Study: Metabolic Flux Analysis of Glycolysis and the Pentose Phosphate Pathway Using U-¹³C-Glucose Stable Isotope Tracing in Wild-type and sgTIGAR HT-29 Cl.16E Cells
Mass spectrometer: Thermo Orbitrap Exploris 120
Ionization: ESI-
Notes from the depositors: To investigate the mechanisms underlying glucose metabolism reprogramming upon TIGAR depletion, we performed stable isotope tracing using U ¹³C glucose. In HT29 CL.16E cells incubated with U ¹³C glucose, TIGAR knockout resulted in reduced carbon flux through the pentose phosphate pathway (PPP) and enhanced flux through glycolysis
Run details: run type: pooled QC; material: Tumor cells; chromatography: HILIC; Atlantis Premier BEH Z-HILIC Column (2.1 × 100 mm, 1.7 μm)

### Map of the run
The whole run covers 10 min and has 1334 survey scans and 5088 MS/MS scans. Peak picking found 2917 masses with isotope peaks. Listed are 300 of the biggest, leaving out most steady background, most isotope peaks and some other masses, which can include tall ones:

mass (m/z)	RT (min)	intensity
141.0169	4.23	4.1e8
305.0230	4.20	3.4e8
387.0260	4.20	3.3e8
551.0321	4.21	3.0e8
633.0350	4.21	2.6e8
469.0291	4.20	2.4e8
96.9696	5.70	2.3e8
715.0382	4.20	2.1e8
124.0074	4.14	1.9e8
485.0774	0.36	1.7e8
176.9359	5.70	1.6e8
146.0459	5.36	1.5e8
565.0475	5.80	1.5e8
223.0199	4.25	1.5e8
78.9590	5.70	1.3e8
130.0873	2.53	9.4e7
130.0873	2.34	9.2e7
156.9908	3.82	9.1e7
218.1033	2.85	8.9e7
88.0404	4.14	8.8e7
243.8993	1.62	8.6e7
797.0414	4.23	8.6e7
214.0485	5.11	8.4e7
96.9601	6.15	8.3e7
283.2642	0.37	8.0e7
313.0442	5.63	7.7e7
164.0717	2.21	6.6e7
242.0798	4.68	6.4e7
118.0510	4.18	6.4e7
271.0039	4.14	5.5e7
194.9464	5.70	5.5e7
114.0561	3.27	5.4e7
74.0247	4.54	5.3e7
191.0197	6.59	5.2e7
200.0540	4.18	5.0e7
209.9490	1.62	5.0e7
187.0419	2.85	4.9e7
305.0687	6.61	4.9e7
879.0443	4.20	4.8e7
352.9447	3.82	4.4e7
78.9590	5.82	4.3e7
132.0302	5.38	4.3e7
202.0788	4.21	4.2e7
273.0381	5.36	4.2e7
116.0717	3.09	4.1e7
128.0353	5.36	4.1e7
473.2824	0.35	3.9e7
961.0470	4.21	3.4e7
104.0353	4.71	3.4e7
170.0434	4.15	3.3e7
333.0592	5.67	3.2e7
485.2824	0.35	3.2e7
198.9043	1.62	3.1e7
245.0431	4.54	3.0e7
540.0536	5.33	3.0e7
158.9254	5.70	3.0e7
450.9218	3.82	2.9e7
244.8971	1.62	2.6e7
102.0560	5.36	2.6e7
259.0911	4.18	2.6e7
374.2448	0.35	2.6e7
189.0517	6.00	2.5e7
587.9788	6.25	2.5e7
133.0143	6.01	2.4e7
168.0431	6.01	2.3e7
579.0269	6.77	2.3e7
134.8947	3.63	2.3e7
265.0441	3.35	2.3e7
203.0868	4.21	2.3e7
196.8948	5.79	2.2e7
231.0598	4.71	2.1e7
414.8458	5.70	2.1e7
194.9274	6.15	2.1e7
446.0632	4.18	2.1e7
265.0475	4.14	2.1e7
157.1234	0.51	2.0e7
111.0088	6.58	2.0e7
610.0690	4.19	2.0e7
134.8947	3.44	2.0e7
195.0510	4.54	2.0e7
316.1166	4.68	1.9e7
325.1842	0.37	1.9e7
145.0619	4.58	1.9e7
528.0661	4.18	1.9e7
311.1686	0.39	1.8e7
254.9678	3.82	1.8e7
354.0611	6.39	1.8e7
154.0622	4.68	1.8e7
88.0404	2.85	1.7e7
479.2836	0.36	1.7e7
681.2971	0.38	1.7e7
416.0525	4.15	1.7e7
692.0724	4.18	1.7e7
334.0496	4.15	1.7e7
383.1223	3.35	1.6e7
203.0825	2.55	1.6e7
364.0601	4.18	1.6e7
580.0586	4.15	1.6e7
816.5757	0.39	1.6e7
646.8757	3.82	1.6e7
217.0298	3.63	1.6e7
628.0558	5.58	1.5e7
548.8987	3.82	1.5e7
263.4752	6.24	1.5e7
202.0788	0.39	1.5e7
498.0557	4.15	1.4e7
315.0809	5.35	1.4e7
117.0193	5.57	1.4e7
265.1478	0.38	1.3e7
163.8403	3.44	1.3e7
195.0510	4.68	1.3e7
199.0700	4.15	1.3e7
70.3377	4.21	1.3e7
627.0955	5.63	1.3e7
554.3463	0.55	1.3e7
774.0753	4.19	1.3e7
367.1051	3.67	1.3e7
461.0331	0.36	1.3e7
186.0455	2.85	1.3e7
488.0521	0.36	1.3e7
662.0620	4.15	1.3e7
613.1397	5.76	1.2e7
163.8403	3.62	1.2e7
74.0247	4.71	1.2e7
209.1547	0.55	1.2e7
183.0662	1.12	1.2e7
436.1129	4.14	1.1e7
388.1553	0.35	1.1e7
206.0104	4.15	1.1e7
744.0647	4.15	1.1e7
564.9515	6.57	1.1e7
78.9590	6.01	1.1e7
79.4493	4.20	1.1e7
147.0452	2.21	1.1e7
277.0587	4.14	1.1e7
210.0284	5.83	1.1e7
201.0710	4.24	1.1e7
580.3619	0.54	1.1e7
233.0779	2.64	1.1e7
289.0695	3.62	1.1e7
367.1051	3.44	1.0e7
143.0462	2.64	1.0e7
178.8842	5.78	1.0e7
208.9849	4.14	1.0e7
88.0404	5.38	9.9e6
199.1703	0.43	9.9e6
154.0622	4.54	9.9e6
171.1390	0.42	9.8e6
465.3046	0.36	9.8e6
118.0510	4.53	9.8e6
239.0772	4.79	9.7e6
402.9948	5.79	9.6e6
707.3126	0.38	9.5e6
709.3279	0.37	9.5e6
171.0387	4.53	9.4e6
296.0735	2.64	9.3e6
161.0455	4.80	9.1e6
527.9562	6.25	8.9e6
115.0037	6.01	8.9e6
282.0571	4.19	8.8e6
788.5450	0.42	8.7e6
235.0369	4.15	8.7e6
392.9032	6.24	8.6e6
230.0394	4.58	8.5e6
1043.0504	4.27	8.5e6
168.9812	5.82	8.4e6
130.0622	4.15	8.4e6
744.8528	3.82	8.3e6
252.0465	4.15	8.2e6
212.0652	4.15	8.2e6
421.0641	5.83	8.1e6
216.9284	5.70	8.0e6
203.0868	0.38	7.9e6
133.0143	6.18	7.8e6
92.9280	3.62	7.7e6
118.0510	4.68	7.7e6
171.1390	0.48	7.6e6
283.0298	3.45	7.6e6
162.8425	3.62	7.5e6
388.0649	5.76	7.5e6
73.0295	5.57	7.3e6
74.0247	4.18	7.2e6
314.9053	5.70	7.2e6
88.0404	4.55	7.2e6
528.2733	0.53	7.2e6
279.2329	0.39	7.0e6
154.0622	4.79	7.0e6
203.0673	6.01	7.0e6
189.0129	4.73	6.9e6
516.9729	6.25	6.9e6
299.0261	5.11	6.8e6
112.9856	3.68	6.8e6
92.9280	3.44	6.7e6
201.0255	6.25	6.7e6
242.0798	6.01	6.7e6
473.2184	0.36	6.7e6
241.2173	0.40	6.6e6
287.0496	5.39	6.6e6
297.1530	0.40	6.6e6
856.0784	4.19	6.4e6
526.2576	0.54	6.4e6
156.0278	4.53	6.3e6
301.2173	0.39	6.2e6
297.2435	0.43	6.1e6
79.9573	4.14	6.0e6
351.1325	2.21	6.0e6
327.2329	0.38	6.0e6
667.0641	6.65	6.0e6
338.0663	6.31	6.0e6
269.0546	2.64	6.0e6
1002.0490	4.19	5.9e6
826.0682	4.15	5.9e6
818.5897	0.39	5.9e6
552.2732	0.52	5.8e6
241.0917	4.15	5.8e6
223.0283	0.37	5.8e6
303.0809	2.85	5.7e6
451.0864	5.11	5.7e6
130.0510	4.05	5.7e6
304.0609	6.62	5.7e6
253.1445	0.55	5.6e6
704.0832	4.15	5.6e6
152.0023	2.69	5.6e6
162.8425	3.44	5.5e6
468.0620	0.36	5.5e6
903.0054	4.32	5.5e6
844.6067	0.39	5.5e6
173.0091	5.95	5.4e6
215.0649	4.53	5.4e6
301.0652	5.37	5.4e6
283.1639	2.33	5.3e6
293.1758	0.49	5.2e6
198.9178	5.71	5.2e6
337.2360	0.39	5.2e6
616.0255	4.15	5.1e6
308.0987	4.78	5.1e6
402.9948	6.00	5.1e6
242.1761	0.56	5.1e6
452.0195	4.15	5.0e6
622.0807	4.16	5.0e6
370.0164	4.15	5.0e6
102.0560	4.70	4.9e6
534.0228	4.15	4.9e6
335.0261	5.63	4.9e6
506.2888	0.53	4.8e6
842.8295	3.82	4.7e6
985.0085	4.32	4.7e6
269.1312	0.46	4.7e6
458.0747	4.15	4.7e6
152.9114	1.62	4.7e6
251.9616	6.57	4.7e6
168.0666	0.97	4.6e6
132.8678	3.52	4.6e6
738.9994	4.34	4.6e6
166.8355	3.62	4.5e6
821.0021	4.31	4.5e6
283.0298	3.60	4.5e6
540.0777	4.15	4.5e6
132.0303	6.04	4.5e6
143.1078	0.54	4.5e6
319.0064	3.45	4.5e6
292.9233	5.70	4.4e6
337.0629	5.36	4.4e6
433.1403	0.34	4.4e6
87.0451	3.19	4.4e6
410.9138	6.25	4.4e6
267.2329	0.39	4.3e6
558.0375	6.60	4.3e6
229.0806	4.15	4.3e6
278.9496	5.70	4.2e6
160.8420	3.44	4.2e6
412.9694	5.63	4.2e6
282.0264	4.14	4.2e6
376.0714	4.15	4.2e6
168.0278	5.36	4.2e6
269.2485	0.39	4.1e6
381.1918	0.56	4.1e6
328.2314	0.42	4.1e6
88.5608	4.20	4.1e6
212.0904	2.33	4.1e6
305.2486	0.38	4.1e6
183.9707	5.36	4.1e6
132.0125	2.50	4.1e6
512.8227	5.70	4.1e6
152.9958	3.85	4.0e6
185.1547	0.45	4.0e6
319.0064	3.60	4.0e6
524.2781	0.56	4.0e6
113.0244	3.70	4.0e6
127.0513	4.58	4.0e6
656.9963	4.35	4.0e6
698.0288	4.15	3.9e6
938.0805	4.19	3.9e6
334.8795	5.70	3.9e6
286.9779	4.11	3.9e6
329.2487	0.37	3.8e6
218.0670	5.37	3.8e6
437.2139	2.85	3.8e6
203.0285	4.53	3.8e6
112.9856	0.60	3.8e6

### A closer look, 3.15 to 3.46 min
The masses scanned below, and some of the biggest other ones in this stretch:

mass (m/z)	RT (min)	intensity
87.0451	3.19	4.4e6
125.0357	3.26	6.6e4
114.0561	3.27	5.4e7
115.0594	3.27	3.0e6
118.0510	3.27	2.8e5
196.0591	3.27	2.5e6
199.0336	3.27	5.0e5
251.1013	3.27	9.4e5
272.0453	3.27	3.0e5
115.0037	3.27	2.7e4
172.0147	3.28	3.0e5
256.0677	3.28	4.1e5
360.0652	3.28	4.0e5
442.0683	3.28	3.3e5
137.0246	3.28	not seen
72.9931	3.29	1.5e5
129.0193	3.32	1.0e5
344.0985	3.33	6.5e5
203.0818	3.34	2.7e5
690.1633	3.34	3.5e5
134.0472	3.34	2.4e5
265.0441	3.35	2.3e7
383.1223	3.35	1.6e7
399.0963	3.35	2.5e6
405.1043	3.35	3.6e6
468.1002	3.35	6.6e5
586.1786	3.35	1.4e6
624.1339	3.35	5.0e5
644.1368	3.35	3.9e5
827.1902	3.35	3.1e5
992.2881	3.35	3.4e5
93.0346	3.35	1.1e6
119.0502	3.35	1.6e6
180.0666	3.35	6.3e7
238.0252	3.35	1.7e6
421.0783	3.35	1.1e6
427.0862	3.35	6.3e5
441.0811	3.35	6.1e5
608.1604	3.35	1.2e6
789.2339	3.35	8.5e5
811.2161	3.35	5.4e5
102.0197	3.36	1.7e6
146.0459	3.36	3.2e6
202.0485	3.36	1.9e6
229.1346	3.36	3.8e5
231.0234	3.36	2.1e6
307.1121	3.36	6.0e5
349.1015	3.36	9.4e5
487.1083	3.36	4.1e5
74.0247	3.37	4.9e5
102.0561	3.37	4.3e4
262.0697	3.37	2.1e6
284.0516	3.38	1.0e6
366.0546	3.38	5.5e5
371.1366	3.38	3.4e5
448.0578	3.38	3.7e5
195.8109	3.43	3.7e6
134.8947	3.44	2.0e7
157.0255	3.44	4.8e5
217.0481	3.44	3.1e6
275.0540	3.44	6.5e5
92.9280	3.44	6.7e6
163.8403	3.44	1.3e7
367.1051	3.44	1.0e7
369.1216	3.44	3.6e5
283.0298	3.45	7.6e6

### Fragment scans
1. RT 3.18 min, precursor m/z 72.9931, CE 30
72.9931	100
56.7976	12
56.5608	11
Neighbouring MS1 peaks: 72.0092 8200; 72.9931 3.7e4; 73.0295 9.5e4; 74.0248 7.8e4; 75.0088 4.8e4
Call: Ion formula C2HO3-; adduct and structure open. This ion alone may not settle the call. The spectrum may be mixed.

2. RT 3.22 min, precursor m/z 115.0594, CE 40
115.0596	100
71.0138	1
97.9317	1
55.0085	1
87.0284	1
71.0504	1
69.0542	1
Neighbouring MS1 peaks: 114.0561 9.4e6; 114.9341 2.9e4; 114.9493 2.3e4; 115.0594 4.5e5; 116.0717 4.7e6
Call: Ion formula C5H8NO2-; adduct and structure open. The selected precursor is its M+1 isotope peak.

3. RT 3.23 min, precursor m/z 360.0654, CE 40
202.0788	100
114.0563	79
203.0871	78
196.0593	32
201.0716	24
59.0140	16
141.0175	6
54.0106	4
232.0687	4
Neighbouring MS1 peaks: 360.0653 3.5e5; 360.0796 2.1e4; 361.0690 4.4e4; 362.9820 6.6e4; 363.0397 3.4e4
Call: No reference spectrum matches. No formula scored well. Low-mass fragments fit 114.0563 C5H8NO2-, 59.0140 C2H3O2-.

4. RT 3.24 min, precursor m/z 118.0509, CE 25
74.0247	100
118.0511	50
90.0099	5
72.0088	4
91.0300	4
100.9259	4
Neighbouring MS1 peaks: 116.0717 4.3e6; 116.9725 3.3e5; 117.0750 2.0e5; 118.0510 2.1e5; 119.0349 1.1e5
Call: Likely threonine, CC(O)C(N)C(=O)O (C4H9NO3, [M-H]-). (p = 0.80). Class: Carboxylic acids and derivatives.
Candidates for C4H9NO3 [M-H]-, with the chance of each: threonine, CC(O)C(N)C(=O)O (0.80); 1-amino-1,3-dihydroxybutan-2-one, CC(O)C(=O)C(N)O (0.04); not listed (0.16)
Annotated peaks: 72.0088: C2H2NO2- (C2H6O lost); 74.0247: C2H4NO2- glycinate; 118.0511: C4H8NO3- precursor

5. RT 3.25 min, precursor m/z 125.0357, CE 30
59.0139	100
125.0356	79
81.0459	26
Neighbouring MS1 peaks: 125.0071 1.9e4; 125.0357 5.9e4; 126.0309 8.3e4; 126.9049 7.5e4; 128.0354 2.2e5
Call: Likely formula C5H6N2O2 ([M-H]-, ion C5H5N2O2-). (p = 0.96).
Annotated peaks: 59.0139: C2H3O2- (C3H2N2 lost); 81.0459: C4H5N2- (CO2 lost); 125.0356: C5H5N2O2- precursor

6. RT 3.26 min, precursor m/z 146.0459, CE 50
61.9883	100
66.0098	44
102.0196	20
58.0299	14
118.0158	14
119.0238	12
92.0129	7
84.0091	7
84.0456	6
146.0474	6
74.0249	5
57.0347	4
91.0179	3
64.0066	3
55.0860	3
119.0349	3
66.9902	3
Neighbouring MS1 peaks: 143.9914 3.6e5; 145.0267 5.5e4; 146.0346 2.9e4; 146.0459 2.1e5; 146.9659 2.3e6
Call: Ion formula C5H8NO4-; adduct and structure open. (p = 1.00).
Annotated peaks: 58.0299: C2H4NO- (C3H4O3 lost); 74.0249: C2H4NO2- (C3H4O2 lost); 84.0091: C3H2NO2- (C2H6O2 lost); 84.0456: C4H6NO- (CH2O3 lost); 102.0196: C3H4NO3- (C2H4O lost); 146.0474: C5H8NO4- precursor

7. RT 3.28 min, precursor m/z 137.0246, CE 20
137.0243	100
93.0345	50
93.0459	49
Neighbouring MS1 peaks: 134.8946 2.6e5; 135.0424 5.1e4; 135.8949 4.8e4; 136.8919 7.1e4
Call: Likely formula C7H6O3 ([M-H]-, ion C7H5O3-). (p = 0.96).
Annotated peaks: 93.0345: C6H5O- (CO2 lost); 137.0243: C7H5O3- precursor

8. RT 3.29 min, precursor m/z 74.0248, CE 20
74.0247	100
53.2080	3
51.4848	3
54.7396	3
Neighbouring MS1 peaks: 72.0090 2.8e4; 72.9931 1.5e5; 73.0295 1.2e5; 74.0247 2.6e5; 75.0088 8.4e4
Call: Ion formula C2H4NO2-; adduct and structure open. May be an in-source fragment.

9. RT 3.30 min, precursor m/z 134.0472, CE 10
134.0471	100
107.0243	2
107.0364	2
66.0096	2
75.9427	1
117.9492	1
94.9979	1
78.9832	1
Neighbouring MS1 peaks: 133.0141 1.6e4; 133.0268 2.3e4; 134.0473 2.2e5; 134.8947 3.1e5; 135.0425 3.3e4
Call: Ion formula C5H4N5-; adduct and structure open. (p = 1.00).
Annotated peaks: 107.0364: C4H3N4- (HCN lost); 134.0471: C5H4N5- precursor

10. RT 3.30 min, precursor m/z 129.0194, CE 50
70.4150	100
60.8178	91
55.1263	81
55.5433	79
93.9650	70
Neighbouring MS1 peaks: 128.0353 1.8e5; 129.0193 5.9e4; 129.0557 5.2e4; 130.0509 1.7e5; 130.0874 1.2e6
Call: Ion formula C5H5O4-; adduct and structure open. A better scan would help confirm this. Some main peaks are unassigned, so the spectrum may be mixed.

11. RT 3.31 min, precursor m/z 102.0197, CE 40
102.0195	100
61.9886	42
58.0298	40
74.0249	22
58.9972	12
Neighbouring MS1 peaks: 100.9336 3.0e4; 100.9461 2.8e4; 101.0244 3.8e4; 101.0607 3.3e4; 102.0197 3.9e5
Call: Comes out with scan 6, whose fragments include this mass, so it may be a piece broken off in the ion source. Going by this scan only: Ion formula C3H4NO3-; adduct and structure open. (p = 1.00). Class: Carboxylic acids and derivatives.
Annotated peaks: 58.0298: C2H4NO- (CO2 lost); 74.0249: C2H4NO2- (CO lost); 102.0195: C3H4NO3- precursor

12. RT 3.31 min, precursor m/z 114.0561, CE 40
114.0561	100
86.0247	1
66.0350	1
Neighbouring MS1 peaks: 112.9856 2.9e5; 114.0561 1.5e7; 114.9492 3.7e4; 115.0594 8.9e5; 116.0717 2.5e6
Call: Ion formula C5H8NO2-; adduct and structure open. (p = 1.00). Class: Carboxylic acids and derivatives.
Annotated peaks: 66.0350: C4H4N- (CH4O2 lost); 86.0247: C3H4NO2- (C2H4 lost); 114.0561: C5H8NO2- precursor

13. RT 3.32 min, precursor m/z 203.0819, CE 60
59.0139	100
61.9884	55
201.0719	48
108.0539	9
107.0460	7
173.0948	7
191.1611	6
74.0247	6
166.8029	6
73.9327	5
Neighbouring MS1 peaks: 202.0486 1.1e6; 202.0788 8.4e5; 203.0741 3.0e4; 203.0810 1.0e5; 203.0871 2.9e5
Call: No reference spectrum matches. No formula scored well. Low-mass fragments fit 74.0247 C2H4NO2-, 59.0139 C2H3O2-. The spectrum may be mixed.

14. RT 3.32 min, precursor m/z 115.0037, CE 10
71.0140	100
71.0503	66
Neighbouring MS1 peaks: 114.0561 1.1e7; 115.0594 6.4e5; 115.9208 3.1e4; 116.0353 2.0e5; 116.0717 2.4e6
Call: Ion formula C4H3O4-; adduct and structure open. (p = 1.00).
Annotated peaks: 71.0140: C3H3O2- (CO2 lost)

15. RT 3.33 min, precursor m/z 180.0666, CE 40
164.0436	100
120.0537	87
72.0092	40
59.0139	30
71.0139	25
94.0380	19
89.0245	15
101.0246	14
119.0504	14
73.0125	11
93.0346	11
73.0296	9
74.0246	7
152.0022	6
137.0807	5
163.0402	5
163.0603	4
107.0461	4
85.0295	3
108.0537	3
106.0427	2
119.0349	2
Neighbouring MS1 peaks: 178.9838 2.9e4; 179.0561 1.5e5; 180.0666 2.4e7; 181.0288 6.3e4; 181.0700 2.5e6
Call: Ion formula C9H10NO3-; adduct and structure open. Some main peaks are unassigned, so the spectrum may be mixed.

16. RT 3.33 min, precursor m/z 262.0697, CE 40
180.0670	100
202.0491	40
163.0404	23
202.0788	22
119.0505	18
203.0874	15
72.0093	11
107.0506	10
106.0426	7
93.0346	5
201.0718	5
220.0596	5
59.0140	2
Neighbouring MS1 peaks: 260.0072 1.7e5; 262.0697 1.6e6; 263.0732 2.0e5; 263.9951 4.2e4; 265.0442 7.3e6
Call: Appears at about the same time as scan 15, and the two masses fit one molecule, C9H11NO3, as [M-H]- there and [M-H+CH3COONa]- here. Going by this scan only: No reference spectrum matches. No formula scored well. Neutral losses: C2H4O2 to 202.0491. Low-mass fragments fit 107.0506 C7H7O-, 93.0346 C6H5O-, 72.0093 C2H2NO2-.

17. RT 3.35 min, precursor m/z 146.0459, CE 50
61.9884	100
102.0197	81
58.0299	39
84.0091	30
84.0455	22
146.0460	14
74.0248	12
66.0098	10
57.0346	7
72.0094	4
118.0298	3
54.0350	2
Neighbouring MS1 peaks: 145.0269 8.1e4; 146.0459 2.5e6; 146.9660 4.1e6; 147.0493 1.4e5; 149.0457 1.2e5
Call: Ion formula C5H8NO4-; adduct and structure open. (p = 1.00).
Annotated peaks: 57.0346: C3H5O- (C2H3NO3 lost); 58.0299: C2H4NO- (C3H4O3 lost); 72.0094: C2H2NO2- (C3H6O2 lost); 74.0248: C2H4NO2- (C3H4O2 lost); 84.0091: C3H2NO2- (C2H6O2 lost); 84.0455: C4H6NO- (CH2O3 lost); 102.0197: C3H4NO3- (C2H4O lost); 146.0460: C5H8NO4- precursor

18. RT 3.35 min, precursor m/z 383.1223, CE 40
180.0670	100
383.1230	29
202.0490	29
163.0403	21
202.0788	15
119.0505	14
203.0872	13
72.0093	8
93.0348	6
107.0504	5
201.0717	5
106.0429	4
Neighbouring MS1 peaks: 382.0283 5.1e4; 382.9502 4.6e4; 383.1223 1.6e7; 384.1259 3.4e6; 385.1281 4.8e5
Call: Appears at about the same time as scan 15, and together they fit one molecule, C9H11NO3, as [M-H]- there and [2M+Na-2H]- here. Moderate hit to Tyrosine, NC(Cc1ccc(O)cc1)C(=O)O; C9H11NO3 as [2M+Na-2H]-. The formula is firmer than the structure. (Organic acids and derivatives > Carboxylic acids and derivatives).
Annotated peaks: 72.0093: C2H2NO2-; 93.0348: C6H5O-; 119.0505: C8H7O-; 163.0403: C9H7O3-; 180.0670: C9H10NO3-; 202.0490: C9H9NNaO3-; 383.1230: C18H20N2NaO6- precursor

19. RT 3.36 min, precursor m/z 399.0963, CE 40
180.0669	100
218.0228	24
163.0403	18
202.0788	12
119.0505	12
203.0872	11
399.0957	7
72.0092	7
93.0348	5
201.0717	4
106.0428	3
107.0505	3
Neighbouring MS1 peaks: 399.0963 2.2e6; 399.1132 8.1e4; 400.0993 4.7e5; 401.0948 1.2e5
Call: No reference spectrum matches. Tentative formulas, best first: C21H14F3N2O3- 0.49; C16H20N2O8P- 0.36. Low-mass fragments fit 72.0092 C2H2NO2-.

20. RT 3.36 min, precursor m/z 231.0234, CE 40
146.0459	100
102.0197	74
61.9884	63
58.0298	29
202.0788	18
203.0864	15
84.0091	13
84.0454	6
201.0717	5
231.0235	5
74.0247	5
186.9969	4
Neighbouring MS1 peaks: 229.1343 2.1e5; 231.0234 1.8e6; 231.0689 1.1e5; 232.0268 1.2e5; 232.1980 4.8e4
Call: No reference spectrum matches. No formula scored well. Low-mass fragments fit 102.0197 C3H4NO3-.

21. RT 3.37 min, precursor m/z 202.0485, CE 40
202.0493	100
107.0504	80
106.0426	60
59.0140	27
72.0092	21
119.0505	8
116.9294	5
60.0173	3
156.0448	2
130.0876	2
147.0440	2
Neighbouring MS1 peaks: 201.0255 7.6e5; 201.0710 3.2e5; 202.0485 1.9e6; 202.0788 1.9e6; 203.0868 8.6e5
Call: Comes out with scan 18, and the two masses fit one molecule, C9H11NO3, as [2M+Na-2H]- there and [M+Na-2H]- here. Likely Tyrosine, NC(Cc1ccc(O)cc1)C(=O)O (C9H11NO3, [M+Na-2H]-). (p = 0.84) Class: Carboxylic acids and derivatives. This ion alone may not settle the call. The spectrum may be mixed.
Annotated peaks: 59.0140: C2H3O2- acetate or sugar cross-ring ion; 72.0092: C2H2NO2-; 106.0426: C7H6O-•; 107.0504: C7H7O- from *Cc1ccc(O)cc1; 119.0505: C8H7O- (CH2NNaO2 lost); 202.0493: C9H9NNaO3- precursor

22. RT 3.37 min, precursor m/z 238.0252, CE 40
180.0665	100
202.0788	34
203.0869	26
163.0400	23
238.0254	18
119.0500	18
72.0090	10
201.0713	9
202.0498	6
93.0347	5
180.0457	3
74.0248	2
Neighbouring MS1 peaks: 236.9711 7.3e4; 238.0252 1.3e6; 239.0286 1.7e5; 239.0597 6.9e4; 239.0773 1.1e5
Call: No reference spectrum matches. No formula scored well. Low-mass fragments fit 72.0090 C2H2NO2-.

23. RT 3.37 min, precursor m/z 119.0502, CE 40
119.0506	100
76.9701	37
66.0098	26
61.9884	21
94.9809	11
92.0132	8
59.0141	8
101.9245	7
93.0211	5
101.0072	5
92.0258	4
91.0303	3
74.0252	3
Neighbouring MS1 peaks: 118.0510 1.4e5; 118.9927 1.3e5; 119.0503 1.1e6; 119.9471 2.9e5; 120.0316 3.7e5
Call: Comes out with scan 18, whose fragments include this mass, so it may be a piece broken off in the ion source. From this scan alone: Ion formula C8H7O-; adduct and structure open. May be an in-source fragment.

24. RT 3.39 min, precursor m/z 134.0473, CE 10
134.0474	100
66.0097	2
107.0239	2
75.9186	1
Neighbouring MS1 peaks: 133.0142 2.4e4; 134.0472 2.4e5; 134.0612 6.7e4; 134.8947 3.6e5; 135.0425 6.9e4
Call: Ion formula C5H4N5-; adduct and structure open. (p = 0.99)

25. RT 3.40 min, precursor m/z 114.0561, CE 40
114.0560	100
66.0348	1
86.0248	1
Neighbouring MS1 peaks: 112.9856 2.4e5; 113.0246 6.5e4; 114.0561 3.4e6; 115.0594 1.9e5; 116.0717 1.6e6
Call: Ion formula C5H8NO2-; adduct and structure open. (p = 1.00).
Annotated peaks: 66.0348: C4H4N- (CH4O2 lost); 86.0248: C3H4NO2- (C2H4 lost); 114.0560: C5H8NO2- precursor

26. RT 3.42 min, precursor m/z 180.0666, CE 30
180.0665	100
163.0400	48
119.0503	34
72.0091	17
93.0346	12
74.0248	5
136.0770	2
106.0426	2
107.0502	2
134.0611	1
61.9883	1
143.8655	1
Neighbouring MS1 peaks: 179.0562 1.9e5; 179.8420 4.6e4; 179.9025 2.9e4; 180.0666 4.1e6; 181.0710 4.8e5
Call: Appears at about the same time as scan 21, and the two masses fit one molecule, C9H11NO3, as [M+Na-2H]- there and [M-H]- here. [M-H]-, C9H11NO3, NC(Cc1ccc(O)cc1)C(=O)O, Tyrosine [level 2]. Class: Carboxylic acids and derivatives.
Annotated peaks: 72.0091: C2H2NO2-; 74.0248: C2H4NO2- glycinate; 93.0346: C6H5O- from *c1ccc(O)cc1; 107.0502: C7H7O- from *Cc1ccc(O)cc1; 119.0503: C8H7O- (CH3NO2 lost); 134.0611: C8H8NO- (CH2O2 lost); 136.0770: C8H10NO- (CO2 lost); 163.0400: C9H7O3- (NH3 lost); 180.0665: C9H10NO3- precursor

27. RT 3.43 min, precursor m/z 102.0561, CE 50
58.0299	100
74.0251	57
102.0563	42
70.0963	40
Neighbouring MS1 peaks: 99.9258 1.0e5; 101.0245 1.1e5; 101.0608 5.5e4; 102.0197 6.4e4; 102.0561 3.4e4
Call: Ion formula C4H8NO2-; adduct and structure open. May be an in-source fragment. (p = 1.00).
Annotated peaks: 58.0299: C2H4NO- (C2H4O lost); 74.0251: C2H4NO2- (C2H4 lost); 102.0563: C4H8NO2- precursor

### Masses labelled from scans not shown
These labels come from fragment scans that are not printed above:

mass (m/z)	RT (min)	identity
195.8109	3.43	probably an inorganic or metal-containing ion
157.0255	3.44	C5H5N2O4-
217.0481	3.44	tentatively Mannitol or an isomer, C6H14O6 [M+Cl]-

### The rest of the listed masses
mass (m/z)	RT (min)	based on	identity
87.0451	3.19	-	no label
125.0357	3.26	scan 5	probably C5H6N2O2 [M-H]-
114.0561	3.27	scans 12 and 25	C5H8NO2-, which with 196.0591 and 251.1013 fits [M-H]- of C5H9NO2
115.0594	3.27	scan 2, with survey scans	probably an isotope peak of 114.0561
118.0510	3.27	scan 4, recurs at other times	likely threonine, C4H9NO3 [M-H]- (perhaps background, or a peak's tail)
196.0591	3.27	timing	probably [M-H+CH3COONa]- of the molecule that gives 114.0561 (C5H9NO2)
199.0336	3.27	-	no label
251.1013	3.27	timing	probably [2M+Na-2H]- of the molecule that gives 114.0561 (C5H9NO2)
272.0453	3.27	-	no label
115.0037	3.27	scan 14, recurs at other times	C4H3O4- (perhaps background, or a peak's tail)
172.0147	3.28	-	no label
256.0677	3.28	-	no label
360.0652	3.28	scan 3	no label
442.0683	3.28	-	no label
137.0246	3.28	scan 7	probably C7H6O3 [M-H]- (not in the survey scan, so doubtful)
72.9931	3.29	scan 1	probably C2HO3- (the spectrum may be mixed)
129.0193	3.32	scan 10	probably C5H5O4- (the spectrum may be mixed)
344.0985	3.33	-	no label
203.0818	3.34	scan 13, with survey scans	probably an isotope peak of 202.0788
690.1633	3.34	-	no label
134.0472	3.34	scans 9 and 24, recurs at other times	C5H4N5- (perhaps background, or a peak's tail)
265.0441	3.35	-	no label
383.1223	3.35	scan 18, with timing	probably [2M+Na-2H]- of the molecule that gives 180.0666 (putatively Tyrosine)
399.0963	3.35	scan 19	no label
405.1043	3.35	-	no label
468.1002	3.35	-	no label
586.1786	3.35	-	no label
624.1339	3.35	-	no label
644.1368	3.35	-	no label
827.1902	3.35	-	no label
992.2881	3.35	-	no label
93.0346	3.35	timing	probably an in-source fragment of the molecule that gives 180.0666 (putatively Tyrosine)
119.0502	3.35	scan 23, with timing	C8H7O-, probably an in-source fragment of the molecule that gives 180.0666 (putatively Tyrosine)
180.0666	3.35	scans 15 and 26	putatively Tyrosine, C9H11NO3 [M-H]-
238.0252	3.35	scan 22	no label
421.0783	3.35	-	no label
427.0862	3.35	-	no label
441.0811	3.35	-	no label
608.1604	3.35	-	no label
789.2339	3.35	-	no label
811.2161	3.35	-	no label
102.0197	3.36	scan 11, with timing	C3H4NO3-, probably an in-source fragment of the molecule that gives 146.0459 (C5H8NO4-)
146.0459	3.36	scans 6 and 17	C5H8NO4-
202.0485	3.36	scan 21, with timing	probably [M+Na-2H]- of the molecule that gives 180.0666 (putatively Tyrosine)
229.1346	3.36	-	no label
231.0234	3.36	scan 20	no label
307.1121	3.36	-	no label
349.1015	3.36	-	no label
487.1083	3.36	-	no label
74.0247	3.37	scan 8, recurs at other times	probably C2H4NO2- (perhaps background, or a peak's tail)
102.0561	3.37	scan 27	C4H8NO2-
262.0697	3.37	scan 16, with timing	probably [M-H+CH3COONa]- of the molecule that gives 180.0666 (putatively Tyrosine)
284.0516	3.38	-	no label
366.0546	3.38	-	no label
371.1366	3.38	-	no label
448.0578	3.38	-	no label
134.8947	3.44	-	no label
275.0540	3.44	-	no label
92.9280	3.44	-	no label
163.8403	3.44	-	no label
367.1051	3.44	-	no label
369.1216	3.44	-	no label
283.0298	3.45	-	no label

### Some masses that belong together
- At 3.27 min, 3 masses probably come from one molecule, C5H9NO2: 114.0561 [M-H]-, 196.0591 [M-H+CH3COONa]- and 251.1013 [2M+Na-2H]-.
- At 3.35 min, 6 masses probably come from one molecule, putatively Tyrosine (C9H11NO3): 180.0666 [M-H]-, 202.0485 [M+Na-2H]-, 262.0697 [M-H+CH3COONa]-, 383.1223 [2M+Na-2H]-, 93.0346 fragment and 119.0502 fragment.